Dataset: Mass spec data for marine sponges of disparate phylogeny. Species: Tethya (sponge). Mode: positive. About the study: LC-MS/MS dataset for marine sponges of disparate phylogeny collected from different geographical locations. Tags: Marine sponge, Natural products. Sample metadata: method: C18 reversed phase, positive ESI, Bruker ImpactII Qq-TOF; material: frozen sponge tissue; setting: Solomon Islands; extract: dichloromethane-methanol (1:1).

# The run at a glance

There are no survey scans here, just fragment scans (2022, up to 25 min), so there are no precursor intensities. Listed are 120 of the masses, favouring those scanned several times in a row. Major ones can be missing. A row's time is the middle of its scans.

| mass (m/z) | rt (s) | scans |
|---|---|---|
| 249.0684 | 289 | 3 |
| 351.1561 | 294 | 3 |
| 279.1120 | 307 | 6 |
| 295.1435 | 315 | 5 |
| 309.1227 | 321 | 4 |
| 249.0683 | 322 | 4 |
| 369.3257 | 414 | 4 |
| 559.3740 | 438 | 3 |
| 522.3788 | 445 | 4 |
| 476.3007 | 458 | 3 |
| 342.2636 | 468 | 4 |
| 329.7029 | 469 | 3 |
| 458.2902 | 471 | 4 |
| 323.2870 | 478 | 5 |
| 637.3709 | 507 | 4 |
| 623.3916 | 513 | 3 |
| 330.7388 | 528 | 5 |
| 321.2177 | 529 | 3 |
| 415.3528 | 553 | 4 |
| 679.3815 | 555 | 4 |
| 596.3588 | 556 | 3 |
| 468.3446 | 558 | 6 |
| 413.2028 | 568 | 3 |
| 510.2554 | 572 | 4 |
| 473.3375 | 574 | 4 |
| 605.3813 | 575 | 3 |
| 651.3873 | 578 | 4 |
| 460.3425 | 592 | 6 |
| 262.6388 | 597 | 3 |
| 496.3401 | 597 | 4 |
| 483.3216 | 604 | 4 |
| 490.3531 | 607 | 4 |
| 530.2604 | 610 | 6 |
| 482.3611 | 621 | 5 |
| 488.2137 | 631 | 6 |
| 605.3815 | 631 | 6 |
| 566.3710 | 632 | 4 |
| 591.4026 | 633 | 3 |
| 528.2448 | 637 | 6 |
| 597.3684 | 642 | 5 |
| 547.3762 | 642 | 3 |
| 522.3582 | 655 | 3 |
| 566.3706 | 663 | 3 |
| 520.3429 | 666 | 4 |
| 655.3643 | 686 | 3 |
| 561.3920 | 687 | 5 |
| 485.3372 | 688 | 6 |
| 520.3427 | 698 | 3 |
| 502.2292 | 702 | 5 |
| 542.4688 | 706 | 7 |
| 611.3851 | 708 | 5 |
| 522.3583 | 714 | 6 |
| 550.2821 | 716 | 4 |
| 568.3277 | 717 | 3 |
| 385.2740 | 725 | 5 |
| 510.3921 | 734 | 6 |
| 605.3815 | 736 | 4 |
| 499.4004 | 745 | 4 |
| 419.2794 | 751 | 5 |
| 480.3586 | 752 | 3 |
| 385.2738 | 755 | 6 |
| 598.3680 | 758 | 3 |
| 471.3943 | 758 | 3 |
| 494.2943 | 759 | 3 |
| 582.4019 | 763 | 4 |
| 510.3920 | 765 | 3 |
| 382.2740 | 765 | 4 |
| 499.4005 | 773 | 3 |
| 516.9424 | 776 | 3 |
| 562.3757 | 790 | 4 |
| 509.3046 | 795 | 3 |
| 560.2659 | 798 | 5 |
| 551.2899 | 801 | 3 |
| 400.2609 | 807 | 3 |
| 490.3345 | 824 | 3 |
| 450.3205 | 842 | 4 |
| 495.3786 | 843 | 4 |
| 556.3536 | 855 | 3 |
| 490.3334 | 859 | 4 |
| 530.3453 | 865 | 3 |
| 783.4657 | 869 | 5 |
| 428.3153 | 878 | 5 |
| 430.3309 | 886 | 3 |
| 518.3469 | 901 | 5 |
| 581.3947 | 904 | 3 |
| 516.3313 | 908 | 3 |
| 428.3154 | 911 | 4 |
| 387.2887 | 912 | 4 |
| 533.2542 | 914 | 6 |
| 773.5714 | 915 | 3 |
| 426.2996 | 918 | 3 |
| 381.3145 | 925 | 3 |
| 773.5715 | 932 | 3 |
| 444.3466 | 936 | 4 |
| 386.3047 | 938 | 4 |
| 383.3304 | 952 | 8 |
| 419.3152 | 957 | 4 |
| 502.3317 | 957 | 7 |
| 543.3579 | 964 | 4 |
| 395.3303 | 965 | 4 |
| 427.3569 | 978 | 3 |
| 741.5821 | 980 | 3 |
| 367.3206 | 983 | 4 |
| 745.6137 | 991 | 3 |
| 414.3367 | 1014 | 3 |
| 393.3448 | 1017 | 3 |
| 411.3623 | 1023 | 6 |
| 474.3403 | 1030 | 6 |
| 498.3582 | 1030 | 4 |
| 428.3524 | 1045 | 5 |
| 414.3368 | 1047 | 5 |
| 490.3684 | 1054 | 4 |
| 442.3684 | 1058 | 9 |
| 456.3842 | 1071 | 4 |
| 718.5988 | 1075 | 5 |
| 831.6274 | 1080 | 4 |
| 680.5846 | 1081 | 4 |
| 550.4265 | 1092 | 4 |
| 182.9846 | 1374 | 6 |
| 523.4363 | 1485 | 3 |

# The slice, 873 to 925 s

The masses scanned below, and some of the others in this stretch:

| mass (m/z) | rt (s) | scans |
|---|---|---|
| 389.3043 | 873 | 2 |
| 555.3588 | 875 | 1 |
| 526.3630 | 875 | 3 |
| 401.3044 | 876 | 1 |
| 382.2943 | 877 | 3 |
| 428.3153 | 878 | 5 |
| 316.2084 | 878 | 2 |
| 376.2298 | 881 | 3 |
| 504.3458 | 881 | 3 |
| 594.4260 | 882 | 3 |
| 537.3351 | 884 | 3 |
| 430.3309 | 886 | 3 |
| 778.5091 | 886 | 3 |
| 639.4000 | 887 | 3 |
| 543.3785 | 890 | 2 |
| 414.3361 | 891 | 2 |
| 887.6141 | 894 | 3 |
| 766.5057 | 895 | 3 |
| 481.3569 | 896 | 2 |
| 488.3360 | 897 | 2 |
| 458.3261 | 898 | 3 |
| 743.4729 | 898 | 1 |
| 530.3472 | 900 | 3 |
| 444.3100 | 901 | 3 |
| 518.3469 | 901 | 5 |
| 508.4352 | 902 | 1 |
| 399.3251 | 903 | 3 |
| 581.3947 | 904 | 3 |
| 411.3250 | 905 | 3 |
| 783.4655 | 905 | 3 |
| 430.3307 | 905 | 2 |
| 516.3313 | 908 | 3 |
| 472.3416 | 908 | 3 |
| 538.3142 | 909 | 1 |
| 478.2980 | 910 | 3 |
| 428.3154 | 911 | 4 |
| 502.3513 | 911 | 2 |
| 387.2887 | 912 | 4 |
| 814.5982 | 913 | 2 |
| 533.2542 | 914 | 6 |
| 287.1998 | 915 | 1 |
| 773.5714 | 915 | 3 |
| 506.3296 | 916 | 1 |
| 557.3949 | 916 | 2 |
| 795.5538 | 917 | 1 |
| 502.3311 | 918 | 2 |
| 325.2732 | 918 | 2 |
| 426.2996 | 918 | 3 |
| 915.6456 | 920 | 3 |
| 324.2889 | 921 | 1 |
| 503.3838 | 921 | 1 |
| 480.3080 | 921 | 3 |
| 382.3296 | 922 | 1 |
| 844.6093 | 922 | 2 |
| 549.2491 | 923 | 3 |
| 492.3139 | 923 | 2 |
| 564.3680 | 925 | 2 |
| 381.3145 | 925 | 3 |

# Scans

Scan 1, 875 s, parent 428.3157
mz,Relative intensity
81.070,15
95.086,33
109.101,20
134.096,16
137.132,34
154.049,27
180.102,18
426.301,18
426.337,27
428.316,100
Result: Composition C27H42NO3+; not identified further. (p = 0.98).
Peak assignments:
  m/z 428.316 precursor
  m/z 180.102 C10H14NO2+
  m/z 154.049 C7H8NO3+
  m/z 134.096 C9H12N+
  m/z 109.101 C8H13+
  m/z 95.086 C7H11+
  m/z 81.070 C6H9+

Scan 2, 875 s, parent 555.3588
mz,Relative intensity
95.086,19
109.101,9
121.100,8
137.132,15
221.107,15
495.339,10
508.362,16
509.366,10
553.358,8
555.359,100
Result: Precursor loses C2H4O2 to 495.339. Low-mass fragments fit 109.101 C8H13+, 95.086 C7H11+.

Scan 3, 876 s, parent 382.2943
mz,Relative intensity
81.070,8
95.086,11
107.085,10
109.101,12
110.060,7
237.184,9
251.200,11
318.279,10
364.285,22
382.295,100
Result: Composition C22H40NO4+; not identified further. (p = 0.99).
Peak assignments:
  m/z 382.295 precursor
  m/z 364.285 C22H38NO3+ (H2O lost)
  m/z 318.279 C21H36NO+ (CH2O2 + H2O lost)
  m/z 251.200 C16H27O2+ (C6H13NO2 lost)
  m/z 237.184 C15H25O2+ (C7H15NO2 lost)
  m/z 110.060 C6H8NO+
  m/z 109.101 C8H13+
  m/z 107.085 C8H11+
  m/z 95.086 C7H11+
  m/z 81.070 C6H9+

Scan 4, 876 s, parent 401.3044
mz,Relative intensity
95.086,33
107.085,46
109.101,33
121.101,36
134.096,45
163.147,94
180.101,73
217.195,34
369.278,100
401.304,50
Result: Composition C26H41O3+; not identified further. (p = 0.99). Likely class: Prenol lipids.
Peak assignments:
  m/z 401.304 precursor
  m/z 369.278 C25H37O2+ (CH4O lost)
  m/z 217.195 C16H25+ (C10H16O3 lost)
  m/z 163.147 C12H19+
  m/z 109.101 C8H13+
  m/z 107.085 C8H11+
  m/z 95.086 C7H11+

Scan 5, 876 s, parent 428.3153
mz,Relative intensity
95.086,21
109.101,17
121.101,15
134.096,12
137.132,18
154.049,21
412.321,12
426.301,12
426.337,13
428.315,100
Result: Composition C27H42NO3+; not identified further. (p = 0.98).
Peak assignments:
  m/z 428.315 precursor
  m/z 154.049 C7H8NO3+
  m/z 134.096 C9H12N+
  m/z 109.101 C8H13+
  m/z 95.086 C7H11+

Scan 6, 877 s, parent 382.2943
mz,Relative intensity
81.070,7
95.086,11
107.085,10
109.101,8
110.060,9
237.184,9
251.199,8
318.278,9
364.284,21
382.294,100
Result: Composition C22H40NO4+; not identified further. (p = 0.99).
Peak assignments:
  m/z 382.294 precursor
  m/z 364.284 C22H38NO3+ (H2O lost)
  m/z 318.278 C21H36NO+ (CH2O2 + H2O lost)
  m/z 251.199 C16H27O2+ (C6H13NO2 lost)
  m/z 237.184 C15H25O2+ (C7H15NO2 lost)
  m/z 110.060 C6H8NO+
  m/z 109.101 C8H13+
  m/z 107.085 C8H11+
  m/z 95.086 C7H11+
  m/z 81.070 C6H9+

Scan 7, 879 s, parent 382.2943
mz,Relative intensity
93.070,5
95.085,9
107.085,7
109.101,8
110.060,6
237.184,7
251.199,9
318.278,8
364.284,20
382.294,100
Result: Composition C22H40NO4+; not identified further. (p = 0.99).
Peak assignments:
  m/z 382.294 precursor
  m/z 364.284 C22H38NO3+ (H2O lost)
  m/z 318.278 C21H36NO+ (CH2O2 + H2O lost)
  m/z 251.199 C16H27O2+ (C6H13NO2 lost)
  m/z 237.184 C15H25O2+ (C7H15NO2 lost)
  m/z 110.060 C6H8NO+
  m/z 109.101 C8H13+
  m/z 107.085 C8H11+
  m/z 95.085 C7H11+
  m/z 93.070 C7H9+

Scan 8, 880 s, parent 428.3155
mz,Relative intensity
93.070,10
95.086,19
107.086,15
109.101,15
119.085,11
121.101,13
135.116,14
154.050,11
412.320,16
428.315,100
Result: Composition C27H42NO3+; not identified further. (p = 0.98).
Peak assignments:
  m/z 428.315 precursor
  m/z 154.050 C7H8NO3+
  m/z 119.085 C9H11+
  m/z 109.101 C8H13+
  m/z 107.086 C8H11+
  m/z 95.086 C7H11+
  m/z 93.070 C7H9+

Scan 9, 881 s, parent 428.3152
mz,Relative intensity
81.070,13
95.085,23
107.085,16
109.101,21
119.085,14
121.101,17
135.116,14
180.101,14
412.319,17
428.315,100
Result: Composition C27H42NO3+; not identified further. (p = 0.98).
Peak assignments:
  m/z 428.315 precursor
  m/z 180.101 C10H14NO2+
  m/z 119.085 C9H11+
  m/z 109.101 C8H13+
  m/z 107.085 C8H11+
  m/z 95.085 C7H11+
  m/z 81.070 C6H9+

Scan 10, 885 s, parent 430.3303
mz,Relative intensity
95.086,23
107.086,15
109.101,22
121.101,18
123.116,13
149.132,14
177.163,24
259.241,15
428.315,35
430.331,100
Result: C27H44NO3+; most likely C27H43NO3 as [M+H]+. No structure assigned. (p = 0.82).
Peak assignments:
  m/z 430.331 precursor
  m/z 259.241 C19H31+ (C8H13NO3 lost)
  m/z 177.163 C13H21+
  m/z 149.132 C11H17+
  m/z 109.101 C8H13+
  m/z 107.086 C8H11+
  m/z 95.086 C7H11+

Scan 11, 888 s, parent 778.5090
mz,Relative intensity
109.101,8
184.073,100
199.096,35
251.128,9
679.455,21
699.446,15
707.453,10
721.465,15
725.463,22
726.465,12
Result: Low-mass fragments fit 109.101 C8H13+.

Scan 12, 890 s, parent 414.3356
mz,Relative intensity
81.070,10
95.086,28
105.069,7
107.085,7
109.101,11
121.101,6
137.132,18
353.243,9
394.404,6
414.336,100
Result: Composition C27H44NO2+; not identified further. (p = 0.97).
Peak assignments:
  m/z 414.336 precursor
  m/z 109.101 C8H13+
  m/z 107.085 C8H11+
  m/z 105.069 C8H9+
  m/z 95.086 C7H11+
  m/z 81.070 C6H9+

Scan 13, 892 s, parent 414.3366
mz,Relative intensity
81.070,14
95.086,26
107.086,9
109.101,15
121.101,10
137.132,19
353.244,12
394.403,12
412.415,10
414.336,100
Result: Composition C27H44NO2+; not identified further. (p = 0.97).
Peak assignments:
  m/z 414.336 precursor
  m/z 109.101 C8H13+
  m/z 107.086 C8H11+
  m/z 95.086 C7H11+
  m/z 81.070 C6H9+

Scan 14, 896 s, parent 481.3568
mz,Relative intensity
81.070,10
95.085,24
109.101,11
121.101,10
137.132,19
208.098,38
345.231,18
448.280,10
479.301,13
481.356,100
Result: Low-mass fragments fit 109.101 C8H13+, 95.085 C7H11+, 81.070 C6H9+.

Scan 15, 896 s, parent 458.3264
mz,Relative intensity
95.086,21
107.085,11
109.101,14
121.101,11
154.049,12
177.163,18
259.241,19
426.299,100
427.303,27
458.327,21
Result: Composition C28H44NO4+; not identified further. (p = 0.98).
Peak assignments:
  m/z 458.327 precursor
  m/z 426.299 C27H40NO3+ (CH4O lost)
  m/z 259.241 C19H31+ (C9H13NO4 lost)
  m/z 177.163 C13H21+
  m/z 154.049 C7H8NO3+
  m/z 109.101 C8H13+
  m/z 107.085 C8H11+
  m/z 95.086 C7H11+

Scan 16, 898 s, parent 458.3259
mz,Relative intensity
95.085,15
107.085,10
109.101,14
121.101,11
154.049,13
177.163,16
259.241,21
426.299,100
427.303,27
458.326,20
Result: Composition C28H44NO4+; not identified further. (p = 0.98).
Peak assignments:
  m/z 458.326 precursor
  m/z 426.299 C27H40NO3+ (CH4O lost)
  m/z 259.241 C19H31+ (C9H13NO4 lost)
  m/z 177.163 C13H21+
  m/z 154.049 C7H8NO3+
  m/z 109.101 C8H13+
  m/z 107.085 C8H11+
  m/z 95.085 C7H11+

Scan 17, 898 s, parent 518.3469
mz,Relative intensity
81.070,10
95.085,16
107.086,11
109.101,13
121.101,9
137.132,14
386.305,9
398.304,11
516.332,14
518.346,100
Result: C30H48NO6+; most likely C30H47NO6 as [M+H]+. No structure assigned. (p = 0.95).
Peak assignments:
  m/z 518.346 precursor
  m/z 398.304 C26H40NO2+ (C4H8O4 lost)
  m/z 386.305 C25H40NO2+ (C5H8O4 lost)
  m/z 109.101 C8H13+
  m/z 107.086 C8H11+
  m/z 95.085 C7H11+
  m/z 81.070 C6H9+

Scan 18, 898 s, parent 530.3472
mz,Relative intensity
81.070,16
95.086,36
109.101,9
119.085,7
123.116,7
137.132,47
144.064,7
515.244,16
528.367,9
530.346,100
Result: Composition C31H48NO6+; not identified further. (p = 0.96).
Peak assignments:
  m/z 530.346 precursor
  m/z 144.064 C6H10NO3+
  m/z 119.085 C9H11+
  m/z 109.101 C8H13+
  m/z 95.086 C7H11+
  m/z 81.070 C6H9+

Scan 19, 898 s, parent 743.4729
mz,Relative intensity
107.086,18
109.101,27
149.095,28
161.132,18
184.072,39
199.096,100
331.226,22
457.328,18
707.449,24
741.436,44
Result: Precursor loses 2 H2O to 707.449. Low-mass fragments fit 109.101 C8H13+, 107.086 C8H11+.

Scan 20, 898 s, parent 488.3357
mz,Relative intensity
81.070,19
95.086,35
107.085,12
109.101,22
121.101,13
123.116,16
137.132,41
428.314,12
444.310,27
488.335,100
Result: Tentative composition C29H46NO5+. (p = 0.82).
Peak assignments:
  m/z 488.335 precursor
  m/z 444.310 C27H42NO4+ (C2H4O lost)
  m/z 428.314 C27H42NO3+ (C2H4O2 lost)
  m/z 109.101 C8H13+
  m/z 107.085 C8H11+
  m/z 95.086 C7H11+
  m/z 81.070 C6H9+

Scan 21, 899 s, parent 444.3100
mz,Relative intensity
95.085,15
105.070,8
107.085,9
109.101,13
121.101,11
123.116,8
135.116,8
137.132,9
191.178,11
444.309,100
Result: Composition C27H42NO4+; not identified further. (p = 1.00).
Peak assignments:
  m/z 444.309 precursor
  m/z 191.178 C14H23+
  m/z 109.101 C8H13+
  m/z 107.085 C8H11+
  m/z 105.070 C8H9+
  m/z 95.085 C7H11+

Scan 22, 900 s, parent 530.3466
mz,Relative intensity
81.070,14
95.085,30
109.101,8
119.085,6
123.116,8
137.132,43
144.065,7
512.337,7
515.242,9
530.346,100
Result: Composition C31H48NO6+; not identified further. (p = 0.96).
Peak assignments:
  m/z 530.346 precursor
  m/z 512.337 C31H46NO5+ (H2O lost)
  m/z 144.065 C6H10NO3+
  m/z 119.085 C9H11+
  m/z 109.101 C8H13+
  m/z 95.085 C7H11+
  m/z 81.070 C6H9+

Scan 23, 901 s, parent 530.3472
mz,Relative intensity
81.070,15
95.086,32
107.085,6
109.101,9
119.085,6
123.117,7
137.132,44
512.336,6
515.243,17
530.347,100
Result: Composition C31H48NO6+; not identified further. (p = 0.96).
Peak assignments:
  m/z 530.347 precursor
  m/z 512.336 C31H46NO5+ (H2O lost)
  m/z 119.085 C9H11+
  m/z 109.101 C8H13+
  m/z 107.085 C8H11+
  m/z 95.086 C7H11+
  m/z 81.070 C6H9+

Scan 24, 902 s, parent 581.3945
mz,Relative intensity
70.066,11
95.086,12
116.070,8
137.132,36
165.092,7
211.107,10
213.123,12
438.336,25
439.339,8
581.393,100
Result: Low-mass fragments fit 165.092 C10H13O2+, 116.070 C5H10NO2+, 95.086 C7H11+, 70.066 C4H8N+.

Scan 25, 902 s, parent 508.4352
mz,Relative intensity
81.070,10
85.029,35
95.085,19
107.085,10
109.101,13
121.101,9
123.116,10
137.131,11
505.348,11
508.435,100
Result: Candidate ion formulas, none certain: C31H58NO4+ 0.78. Under C31H58NO4+: assigned ions: 109.101 C8H13+, 107.085 C8H11+, 95.085 C7H11+, 85.029 C4H5O2+, 81.070 C6H9+.

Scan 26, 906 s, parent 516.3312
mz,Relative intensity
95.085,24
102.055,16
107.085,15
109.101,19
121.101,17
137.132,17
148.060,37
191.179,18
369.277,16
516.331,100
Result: C30H46NO6+; most likely C30H45NO6 as [M+H]+. No structure assigned. (p = 0.85).
Peak assignments:
  m/z 516.331 precursor
  m/z 369.277 C25H37O2+ (C5H9NO4 lost)
  m/z 191.179 C14H23+
  m/z 148.060 C5H10NO4+
  m/z 109.101 C8H13+
  m/z 107.085 C8H11+
  m/z 102.055 C4H8NO2+
  m/z 95.085 C7H11+

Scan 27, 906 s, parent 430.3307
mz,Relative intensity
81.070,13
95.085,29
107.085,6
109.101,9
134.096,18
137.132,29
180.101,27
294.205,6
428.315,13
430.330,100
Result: Composition C27H44NO3+; not identified further. (p = 1.00).
Peak assignments:
  m/z 430.330 precursor
  m/z 294.205 C17H28NO3+ (C10H16 lost)
  m/z 180.101 C10H14NO2+
  m/z 134.096 C9H12N+
  m/z 109.101 C8H13+
  m/z 107.085 C8H11+
  m/z 95.085 C7H11+
  m/z 81.070 C6H9+

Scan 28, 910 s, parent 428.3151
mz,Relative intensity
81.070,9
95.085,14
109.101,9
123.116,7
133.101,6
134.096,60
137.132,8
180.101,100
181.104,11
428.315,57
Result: C27H42NO3+; most likely C27H41NO3 as [M+H]+. No structure assigned. (p = 0.97). Likely class: Macrolide lactams.
Peak assignments:
  m/z 428.315 precursor
  m/z 180.101 C10H14NO2+
  m/z 134.096 C9H12N+
  m/z 109.101 C8H13+
  m/z 95.085 C7H11+
  m/z 81.070 C6H9+
Chance of each structure for C27H41NO3 [M+H]+:
  16% C=CCCCC1CC(C)CCC(C)CC(C)C(=O)N(C)C(Cc2ccccc2)C(=O)O1
  84% other

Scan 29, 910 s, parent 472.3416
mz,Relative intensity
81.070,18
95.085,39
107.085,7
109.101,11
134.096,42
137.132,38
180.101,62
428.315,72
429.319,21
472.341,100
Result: Composition C29H46NO4+; not identified further. (p = 0.96).
Peak assignments:
  m/z 472.341 precursor
  m/z 428.315 C27H42NO3+ (C2H4O lost)
  m/z 180.101 C10H14NO2+
  m/z 134.096 C9H12N+
  m/z 109.101 C8H13+
  m/z 107.085 C8H11+
  m/z 95.085 C7H11+
  m/z 81.070 C6H9+

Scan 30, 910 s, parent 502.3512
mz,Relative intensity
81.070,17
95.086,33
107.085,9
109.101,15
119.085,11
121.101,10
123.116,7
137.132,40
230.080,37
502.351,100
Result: Tentative composition C30H48NO5+. (p = 0.84).
Peak assignments:
  m/z 502.351 precursor
  m/z 230.080 C13H12NO3+
  m/z 119.085 C9H11+
  m/z 109.101 C8H13+
  m/z 107.085 C8H11+
  m/z 95.086 C7H11+
  m/z 81.070 C6H9+

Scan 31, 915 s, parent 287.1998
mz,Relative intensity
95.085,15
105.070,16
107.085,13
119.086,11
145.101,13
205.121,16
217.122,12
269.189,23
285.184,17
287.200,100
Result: Composition C19H27O2+; not identified further. (p = 1.00).
Peak assignments:
  m/z 287.200 precursor
  m/z 269.189 C19H25O+ (H2O lost)
  m/z 217.122 C14H17O2+ (C5H10 lost)
  m/z 205.121 C13H17O2+ (C6H10 lost)
  m/z 145.101 C11H13+ (C8H14O2 lost)
  m/z 119.086 C9H11+ (C10H16O2 lost)
  m/z 107.085 C8H11+ (C11H16O2 lost)
  m/z 105.070 C8H9+ (C11H18O2 lost)
  m/z 95.085 C7H11+ (C12H16O2 lost)

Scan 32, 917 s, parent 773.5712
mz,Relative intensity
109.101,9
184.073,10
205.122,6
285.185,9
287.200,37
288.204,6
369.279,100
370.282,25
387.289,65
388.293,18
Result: Composition C50H77O6+; not identified further. (p = 0.99).
Peak assignments:
  m/z 387.289 C25H39O3+
  m/z 369.279 C25H37O2+
  m/z 287.200 C19H27O2+
  m/z 285.185 C19H25O2+
  m/z 205.122 C13H17O2+
  m/z 109.101 C8H13+

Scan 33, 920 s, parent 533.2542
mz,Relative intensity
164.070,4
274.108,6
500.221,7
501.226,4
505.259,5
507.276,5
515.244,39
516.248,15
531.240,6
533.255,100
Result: Tentative composition C33H33N4O3+. (p = 0.72). Likely class: Tetrapyrroles and derivatives. A better scan would help confirm this.
Peak assignments:
  m/z 533.255 precursor
  m/z 515.244 C33H31N4O2+ (H2O lost)
  m/z 505.259 C32H33N4O2+ (CO lost)
  m/z 501.226 C32H29N4O2+ (CH4O lost)
  m/z 164.070 C9H10NO2+

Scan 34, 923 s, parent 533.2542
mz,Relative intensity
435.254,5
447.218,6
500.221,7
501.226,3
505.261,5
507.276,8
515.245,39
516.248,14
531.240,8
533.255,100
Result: Candidate ion formulas, none certain: C32H37O7+ 0.59; C20H41N2O14+ 0.20. Under C32H37O7+: fragment formulas: 515.245 C32H35O6+, 505.261 C31H37O6+, 447.218 C28H31O5+, 435.254 C28H35O4+. Precursor loses H2O to 515.245, CO to 505.261.

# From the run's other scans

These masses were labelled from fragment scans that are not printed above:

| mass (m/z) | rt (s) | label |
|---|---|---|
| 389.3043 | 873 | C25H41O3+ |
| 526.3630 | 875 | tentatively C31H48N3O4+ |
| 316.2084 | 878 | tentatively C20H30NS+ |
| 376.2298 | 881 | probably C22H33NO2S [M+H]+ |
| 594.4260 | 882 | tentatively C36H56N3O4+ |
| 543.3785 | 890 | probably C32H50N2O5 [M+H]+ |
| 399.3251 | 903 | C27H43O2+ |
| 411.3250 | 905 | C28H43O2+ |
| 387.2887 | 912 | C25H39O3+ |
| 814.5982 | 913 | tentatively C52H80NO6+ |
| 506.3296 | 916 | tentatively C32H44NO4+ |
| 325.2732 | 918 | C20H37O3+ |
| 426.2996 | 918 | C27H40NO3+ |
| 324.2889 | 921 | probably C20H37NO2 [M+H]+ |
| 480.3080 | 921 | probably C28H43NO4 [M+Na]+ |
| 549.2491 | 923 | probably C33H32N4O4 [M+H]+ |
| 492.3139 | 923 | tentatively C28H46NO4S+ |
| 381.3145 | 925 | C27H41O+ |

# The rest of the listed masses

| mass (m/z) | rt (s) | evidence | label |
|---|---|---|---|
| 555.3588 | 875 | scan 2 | unassigned |
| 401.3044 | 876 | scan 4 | C26H41O3+ |
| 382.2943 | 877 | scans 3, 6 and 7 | C22H40NO4+ |
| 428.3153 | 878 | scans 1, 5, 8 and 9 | C27H42NO3+ |
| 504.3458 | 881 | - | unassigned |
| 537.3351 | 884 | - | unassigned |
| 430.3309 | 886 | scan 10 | probably C27H43NO3 [M+H]+ |
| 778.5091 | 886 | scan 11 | unassigned |
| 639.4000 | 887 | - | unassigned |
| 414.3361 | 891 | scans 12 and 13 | C27H44NO2+ |
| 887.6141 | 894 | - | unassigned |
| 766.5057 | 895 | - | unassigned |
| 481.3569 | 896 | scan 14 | unassigned |
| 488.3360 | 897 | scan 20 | tentatively C29H46NO5+ |
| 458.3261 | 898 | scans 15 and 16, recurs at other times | C28H44NO4+ (perhaps background, or a peak's tail) |
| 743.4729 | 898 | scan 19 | unassigned |
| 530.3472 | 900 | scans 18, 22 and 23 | C31H48NO6+ |
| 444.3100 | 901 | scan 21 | C27H42NO4+ |
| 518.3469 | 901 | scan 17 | probably C30H47NO6 [M+H]+ |
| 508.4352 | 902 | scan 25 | unassigned |
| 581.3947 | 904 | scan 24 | unassigned |
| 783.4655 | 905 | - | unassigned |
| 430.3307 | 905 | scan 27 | C27H44NO3+ |
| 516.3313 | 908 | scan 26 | probably C30H45NO6 [M+H]+ |
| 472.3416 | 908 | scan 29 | C29H46NO4+ |
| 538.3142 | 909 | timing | probably [M+Na]+ of the molecule that gives 516.3313 (C30H45NO6) |
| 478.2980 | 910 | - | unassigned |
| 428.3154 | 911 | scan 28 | probably C27H41NO3 [M+H]+ |
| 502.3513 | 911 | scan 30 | tentatively C30H48NO5+ |
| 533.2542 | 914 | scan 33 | tentatively C33H33N4O3+ |
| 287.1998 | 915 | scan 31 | C19H27O2+ |
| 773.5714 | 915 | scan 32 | C50H77O6+ |
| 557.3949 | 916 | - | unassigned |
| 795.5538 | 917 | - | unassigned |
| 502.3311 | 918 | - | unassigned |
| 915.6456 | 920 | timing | probably [2M+H]+ of the molecule that gives 480.3080 (C28H43NO4) |
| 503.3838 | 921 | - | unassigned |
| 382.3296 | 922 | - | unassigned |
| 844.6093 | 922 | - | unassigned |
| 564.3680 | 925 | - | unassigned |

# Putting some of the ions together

- At 908 s, 2 masses probably come from one molecule, C30H45NO6: 516.3313 [M+H]+ and 538.3142 [M+Na]+.
- At 921 s, 2 masses probably come from one molecule, C28H43NO4: 480.3080 [M+Na]+ and 915.6456 [2M+H]+.